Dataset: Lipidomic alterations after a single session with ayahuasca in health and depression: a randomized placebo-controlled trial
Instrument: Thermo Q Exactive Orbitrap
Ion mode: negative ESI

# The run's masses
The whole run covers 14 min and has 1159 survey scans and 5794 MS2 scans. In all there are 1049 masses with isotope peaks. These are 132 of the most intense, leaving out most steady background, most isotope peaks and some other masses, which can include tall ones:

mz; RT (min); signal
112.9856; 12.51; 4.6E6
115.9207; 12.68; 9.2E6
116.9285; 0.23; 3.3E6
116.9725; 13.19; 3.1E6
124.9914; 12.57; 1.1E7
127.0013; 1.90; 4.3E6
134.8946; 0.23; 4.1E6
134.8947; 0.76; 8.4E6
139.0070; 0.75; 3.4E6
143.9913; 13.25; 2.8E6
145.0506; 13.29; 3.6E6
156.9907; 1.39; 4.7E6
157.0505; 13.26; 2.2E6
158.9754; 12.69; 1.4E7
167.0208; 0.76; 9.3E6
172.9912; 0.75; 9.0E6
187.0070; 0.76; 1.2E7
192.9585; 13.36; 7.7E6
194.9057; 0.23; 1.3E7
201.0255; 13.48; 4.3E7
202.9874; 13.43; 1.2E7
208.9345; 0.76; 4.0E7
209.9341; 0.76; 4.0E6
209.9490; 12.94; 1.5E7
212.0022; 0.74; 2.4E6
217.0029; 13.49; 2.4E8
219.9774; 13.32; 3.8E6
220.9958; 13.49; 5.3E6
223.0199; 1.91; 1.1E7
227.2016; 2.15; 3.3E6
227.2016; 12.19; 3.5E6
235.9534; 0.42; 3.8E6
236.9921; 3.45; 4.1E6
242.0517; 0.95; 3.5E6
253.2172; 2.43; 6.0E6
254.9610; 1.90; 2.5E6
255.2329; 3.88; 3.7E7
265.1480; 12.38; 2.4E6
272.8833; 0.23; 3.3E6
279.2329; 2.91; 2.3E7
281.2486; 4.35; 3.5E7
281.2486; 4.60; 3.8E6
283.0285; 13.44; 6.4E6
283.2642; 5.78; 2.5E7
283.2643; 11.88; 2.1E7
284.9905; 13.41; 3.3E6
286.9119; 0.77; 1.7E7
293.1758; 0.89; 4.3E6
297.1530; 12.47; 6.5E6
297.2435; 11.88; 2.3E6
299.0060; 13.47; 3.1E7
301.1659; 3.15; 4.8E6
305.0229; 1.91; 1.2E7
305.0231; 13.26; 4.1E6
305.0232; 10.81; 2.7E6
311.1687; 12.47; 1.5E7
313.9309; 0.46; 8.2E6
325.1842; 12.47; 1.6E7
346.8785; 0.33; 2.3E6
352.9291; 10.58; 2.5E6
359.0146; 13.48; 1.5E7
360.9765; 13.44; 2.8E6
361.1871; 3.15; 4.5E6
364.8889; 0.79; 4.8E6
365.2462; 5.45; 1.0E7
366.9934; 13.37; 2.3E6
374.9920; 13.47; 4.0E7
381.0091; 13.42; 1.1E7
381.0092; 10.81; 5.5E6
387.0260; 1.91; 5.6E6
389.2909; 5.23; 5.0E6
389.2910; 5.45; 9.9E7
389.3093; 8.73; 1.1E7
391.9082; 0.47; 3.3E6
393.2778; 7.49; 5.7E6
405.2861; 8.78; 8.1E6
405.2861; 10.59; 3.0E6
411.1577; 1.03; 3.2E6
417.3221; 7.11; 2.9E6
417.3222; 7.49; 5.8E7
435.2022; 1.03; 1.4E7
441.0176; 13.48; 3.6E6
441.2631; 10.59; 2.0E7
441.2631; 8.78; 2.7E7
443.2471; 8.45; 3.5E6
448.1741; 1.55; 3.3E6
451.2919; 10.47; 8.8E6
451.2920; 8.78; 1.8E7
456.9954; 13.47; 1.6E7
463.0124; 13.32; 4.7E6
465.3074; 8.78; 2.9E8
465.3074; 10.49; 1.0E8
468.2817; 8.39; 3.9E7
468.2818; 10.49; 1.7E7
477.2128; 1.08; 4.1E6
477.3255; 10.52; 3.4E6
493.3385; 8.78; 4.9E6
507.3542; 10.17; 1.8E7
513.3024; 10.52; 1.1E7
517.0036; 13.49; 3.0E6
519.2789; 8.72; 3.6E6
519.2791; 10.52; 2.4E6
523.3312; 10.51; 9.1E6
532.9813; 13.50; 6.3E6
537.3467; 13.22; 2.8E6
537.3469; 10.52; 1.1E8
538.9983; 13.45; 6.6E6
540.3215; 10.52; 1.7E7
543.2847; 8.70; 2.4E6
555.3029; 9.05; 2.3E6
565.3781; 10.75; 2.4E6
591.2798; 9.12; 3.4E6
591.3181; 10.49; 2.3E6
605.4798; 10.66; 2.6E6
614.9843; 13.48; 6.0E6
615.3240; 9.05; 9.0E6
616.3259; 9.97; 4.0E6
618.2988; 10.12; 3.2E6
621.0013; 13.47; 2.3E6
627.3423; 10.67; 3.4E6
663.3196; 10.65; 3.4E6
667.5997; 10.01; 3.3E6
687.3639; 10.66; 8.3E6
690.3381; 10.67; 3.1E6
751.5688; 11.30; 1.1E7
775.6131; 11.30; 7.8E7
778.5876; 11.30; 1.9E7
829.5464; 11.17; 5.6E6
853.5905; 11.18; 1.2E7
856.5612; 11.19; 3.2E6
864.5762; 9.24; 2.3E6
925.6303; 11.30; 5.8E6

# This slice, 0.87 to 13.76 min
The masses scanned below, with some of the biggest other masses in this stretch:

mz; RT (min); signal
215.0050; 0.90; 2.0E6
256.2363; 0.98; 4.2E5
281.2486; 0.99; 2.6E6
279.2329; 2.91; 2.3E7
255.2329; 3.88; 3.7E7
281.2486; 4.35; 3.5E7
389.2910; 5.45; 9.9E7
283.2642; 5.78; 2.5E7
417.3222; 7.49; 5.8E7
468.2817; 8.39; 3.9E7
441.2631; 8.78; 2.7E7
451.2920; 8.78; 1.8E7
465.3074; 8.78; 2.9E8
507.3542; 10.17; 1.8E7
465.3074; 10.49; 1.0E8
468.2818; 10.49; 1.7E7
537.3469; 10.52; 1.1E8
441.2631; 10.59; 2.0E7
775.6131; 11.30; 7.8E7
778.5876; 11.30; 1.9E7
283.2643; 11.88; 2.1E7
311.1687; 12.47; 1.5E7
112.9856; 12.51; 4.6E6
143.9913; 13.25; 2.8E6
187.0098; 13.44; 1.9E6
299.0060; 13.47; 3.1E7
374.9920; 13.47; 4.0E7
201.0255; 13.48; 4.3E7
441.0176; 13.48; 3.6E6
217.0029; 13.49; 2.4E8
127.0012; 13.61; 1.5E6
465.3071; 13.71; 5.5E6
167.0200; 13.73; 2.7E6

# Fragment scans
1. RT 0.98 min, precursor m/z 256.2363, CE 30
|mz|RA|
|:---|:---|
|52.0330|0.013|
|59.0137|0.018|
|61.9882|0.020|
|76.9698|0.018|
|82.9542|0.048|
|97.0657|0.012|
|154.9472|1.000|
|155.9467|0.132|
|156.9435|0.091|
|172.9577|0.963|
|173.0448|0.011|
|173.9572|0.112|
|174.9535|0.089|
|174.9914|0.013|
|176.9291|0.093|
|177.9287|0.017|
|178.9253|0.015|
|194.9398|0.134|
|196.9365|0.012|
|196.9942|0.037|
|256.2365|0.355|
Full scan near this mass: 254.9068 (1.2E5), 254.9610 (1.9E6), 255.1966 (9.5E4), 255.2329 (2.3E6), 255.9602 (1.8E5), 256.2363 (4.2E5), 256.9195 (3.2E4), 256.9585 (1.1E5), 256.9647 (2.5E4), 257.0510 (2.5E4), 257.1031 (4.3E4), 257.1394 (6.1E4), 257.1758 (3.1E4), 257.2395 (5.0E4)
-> Ion formula C16H31O2-; adduct and structure open. The selected precursor is its M+1 isotope peak.

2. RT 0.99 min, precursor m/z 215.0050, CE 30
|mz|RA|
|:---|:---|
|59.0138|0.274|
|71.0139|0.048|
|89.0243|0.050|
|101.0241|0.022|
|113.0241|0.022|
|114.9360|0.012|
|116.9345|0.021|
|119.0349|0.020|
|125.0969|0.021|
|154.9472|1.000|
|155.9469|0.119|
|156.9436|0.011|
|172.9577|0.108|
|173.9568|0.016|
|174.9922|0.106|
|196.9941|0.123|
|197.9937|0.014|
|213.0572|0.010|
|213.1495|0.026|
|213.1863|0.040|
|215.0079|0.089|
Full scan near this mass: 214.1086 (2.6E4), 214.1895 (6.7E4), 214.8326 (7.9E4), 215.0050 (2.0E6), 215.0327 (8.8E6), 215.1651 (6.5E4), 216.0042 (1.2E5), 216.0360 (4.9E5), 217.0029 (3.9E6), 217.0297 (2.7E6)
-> Formula candidates: C5H11O5S2- 0.71. The first would be C5H12O5S2 as [M-H]-. Under C5H11O5S2-: fragment formulas: 196.9941 C5H9O4S2-, 172.9577 C2H5O5S2-, 154.9472 C2H3O4S2-, 89.0243 C3H5O3-, 71.0139 C3H3O2-, 59.0138 C2H3O2-. The spectrum may be mixed.

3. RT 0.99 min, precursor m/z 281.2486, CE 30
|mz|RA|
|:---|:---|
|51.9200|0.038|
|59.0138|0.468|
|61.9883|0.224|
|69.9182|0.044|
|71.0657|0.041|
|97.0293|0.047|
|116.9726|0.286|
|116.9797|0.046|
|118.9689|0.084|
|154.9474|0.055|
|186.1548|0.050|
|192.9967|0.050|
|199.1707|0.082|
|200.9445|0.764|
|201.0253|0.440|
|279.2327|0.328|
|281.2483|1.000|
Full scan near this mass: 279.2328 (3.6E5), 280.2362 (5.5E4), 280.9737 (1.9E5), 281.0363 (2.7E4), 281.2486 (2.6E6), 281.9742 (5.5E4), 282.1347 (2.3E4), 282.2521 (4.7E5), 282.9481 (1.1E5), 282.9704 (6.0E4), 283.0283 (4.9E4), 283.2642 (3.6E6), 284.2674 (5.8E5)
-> Ion formula C18H33O2-; adduct and structure open.

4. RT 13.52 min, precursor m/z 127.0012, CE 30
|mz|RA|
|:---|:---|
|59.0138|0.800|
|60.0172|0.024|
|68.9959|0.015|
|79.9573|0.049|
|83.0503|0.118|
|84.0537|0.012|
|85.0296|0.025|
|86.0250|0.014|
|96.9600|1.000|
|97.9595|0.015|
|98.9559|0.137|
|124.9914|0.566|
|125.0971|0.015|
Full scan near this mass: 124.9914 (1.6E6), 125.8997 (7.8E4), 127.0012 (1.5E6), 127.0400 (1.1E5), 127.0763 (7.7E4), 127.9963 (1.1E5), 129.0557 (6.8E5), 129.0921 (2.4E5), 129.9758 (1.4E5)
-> By mass alone: 59.0138 C2H3O2-.

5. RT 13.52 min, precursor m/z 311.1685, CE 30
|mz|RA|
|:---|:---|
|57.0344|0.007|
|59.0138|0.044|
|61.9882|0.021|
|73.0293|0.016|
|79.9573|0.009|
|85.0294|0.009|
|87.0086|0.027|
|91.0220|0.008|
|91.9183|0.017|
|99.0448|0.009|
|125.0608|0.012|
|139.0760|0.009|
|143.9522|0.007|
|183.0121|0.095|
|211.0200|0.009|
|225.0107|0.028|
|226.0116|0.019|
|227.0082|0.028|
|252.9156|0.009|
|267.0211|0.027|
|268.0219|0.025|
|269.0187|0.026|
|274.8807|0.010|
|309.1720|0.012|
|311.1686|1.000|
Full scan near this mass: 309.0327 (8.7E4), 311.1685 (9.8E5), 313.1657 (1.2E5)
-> Tentative composition C17H27O3S-.

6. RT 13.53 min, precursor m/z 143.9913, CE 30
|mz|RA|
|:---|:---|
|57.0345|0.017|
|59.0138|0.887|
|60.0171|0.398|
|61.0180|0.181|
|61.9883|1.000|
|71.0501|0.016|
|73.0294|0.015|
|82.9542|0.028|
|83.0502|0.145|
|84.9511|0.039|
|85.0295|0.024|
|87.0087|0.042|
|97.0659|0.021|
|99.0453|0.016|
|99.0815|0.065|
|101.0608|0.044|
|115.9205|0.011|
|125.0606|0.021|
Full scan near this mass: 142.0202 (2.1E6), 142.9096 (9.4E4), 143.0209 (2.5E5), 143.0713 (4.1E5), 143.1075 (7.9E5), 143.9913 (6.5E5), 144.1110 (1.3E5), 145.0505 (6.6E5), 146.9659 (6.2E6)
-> Likely salt cluster ion: C2H3NO5Na-.

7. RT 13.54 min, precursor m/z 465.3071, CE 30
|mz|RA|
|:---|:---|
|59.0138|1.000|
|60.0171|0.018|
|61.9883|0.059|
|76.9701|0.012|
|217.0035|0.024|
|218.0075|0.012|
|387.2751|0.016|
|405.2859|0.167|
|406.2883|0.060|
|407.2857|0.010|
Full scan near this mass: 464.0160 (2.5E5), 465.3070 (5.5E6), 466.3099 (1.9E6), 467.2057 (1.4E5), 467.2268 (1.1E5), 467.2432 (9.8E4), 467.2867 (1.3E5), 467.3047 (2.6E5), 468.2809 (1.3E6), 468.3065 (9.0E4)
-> Precursor loses C2H4O2 to 405.2859. By mass alone: 59.0138 C2H3O2-.

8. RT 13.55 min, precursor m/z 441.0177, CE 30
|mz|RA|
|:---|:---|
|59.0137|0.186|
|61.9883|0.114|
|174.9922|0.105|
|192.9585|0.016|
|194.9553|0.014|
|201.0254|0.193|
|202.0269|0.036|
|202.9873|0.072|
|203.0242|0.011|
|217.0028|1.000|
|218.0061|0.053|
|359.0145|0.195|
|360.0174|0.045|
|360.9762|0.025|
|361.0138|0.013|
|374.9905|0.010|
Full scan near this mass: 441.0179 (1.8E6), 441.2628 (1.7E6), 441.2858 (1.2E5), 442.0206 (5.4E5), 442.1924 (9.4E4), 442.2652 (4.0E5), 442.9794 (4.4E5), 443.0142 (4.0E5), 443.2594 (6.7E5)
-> By mass alone: 59.0137 C2H3O2-. Formula candidates: C15H13N4O8S2- 0.32.

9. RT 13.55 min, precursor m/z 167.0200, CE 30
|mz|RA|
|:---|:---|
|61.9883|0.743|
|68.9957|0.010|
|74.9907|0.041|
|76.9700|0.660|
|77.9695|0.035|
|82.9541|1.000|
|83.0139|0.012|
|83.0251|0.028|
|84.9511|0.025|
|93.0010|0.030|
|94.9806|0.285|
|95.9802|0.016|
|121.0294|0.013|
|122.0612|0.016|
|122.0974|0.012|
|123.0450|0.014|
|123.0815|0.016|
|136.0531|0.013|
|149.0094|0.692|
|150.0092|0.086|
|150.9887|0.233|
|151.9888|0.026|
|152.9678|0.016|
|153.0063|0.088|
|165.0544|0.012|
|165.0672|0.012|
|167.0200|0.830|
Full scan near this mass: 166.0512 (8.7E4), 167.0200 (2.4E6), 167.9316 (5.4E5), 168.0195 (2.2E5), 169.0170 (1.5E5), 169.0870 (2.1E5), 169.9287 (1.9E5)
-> Likely magnesium adduct ion: MgC3H10NO3Cl-.

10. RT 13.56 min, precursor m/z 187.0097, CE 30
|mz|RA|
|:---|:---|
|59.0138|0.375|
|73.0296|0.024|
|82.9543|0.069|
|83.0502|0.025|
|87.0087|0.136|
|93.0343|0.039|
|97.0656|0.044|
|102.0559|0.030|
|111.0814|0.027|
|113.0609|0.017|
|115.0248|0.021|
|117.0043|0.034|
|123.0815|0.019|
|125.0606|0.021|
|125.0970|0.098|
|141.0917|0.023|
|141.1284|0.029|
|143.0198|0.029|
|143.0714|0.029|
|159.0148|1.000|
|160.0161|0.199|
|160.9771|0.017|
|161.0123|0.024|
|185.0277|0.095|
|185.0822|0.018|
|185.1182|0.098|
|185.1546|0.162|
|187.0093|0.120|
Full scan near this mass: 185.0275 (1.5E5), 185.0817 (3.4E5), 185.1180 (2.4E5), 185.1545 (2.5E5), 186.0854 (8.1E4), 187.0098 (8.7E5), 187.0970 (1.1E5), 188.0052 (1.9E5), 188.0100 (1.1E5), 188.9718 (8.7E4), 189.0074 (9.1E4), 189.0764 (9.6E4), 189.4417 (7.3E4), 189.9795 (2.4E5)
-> Precursor loses CO to 159.0148.

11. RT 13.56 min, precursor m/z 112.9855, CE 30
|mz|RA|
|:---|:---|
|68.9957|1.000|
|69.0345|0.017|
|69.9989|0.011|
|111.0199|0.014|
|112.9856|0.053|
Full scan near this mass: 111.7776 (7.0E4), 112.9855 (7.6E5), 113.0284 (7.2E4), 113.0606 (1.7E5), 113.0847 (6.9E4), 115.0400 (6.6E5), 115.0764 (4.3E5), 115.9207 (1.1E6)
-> [M-H]- of C2HF3O2; a weak lead is Trifluoroacetic acid, O=C(O)C(F)(F)F or something close to it. Class: Carboxylic acids and derivatives.
Candidates for C2HF3O2 [M-H]-, with the chance of each: Trifluoroacetic acid, O=C(O)C(F)(F)F 0.49; something else 0.51
Annotated peaks: 68.9957 = CF3- loss of CO2; 112.9856 = precursor

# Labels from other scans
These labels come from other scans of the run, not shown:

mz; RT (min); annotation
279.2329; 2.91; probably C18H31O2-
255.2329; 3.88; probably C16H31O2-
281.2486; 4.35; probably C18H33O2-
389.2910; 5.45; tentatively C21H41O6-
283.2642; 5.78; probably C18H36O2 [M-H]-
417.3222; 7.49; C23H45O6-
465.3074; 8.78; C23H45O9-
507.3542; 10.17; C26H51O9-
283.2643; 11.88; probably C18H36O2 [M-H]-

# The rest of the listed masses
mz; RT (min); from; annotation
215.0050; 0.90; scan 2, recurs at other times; unlabelled (perhaps background, or a peak's tail)
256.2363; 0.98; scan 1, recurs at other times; perhaps an isotope peak of C16H31O2- (perhaps background, or a peak's tail)
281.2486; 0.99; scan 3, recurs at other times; probably C18H33O2- (perhaps background, or a peak's tail)
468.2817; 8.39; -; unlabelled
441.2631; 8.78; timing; probably [M+Cl]- of the molecule that gives 465.3074 (C21H42O7)
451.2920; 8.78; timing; probably [M+HCOO]- of the molecule that gives 465.3074 (C21H42O7)
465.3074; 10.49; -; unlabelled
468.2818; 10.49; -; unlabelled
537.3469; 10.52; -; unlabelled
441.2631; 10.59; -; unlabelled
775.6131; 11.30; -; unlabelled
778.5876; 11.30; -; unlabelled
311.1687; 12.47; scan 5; tentatively C17H27O3S-
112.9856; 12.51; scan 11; tentatively Trifluoroacetic acid or an isomer, C2HF3O2 [M-H]-, usually a lab contaminant
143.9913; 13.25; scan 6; probably a salt cluster ion
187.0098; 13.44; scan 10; unlabelled
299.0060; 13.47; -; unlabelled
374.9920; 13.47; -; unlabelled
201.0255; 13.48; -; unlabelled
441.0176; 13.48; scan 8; unlabelled
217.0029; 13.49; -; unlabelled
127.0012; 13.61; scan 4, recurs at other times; unlabelled (perhaps background, or a peak's tail)
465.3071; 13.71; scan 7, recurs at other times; unlabelled (perhaps background, or a peak's tail)
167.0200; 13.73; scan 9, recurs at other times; probably a magnesium adduct ion (perhaps background, or a peak's tail)

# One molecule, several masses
- At 8.78 min, 3 masses probably come from one molecule, C21H42O7: 465.3074 [M+CH3COO]-, 451.2920 [M+HCOO]- and 441.2631 [M+Cl]-.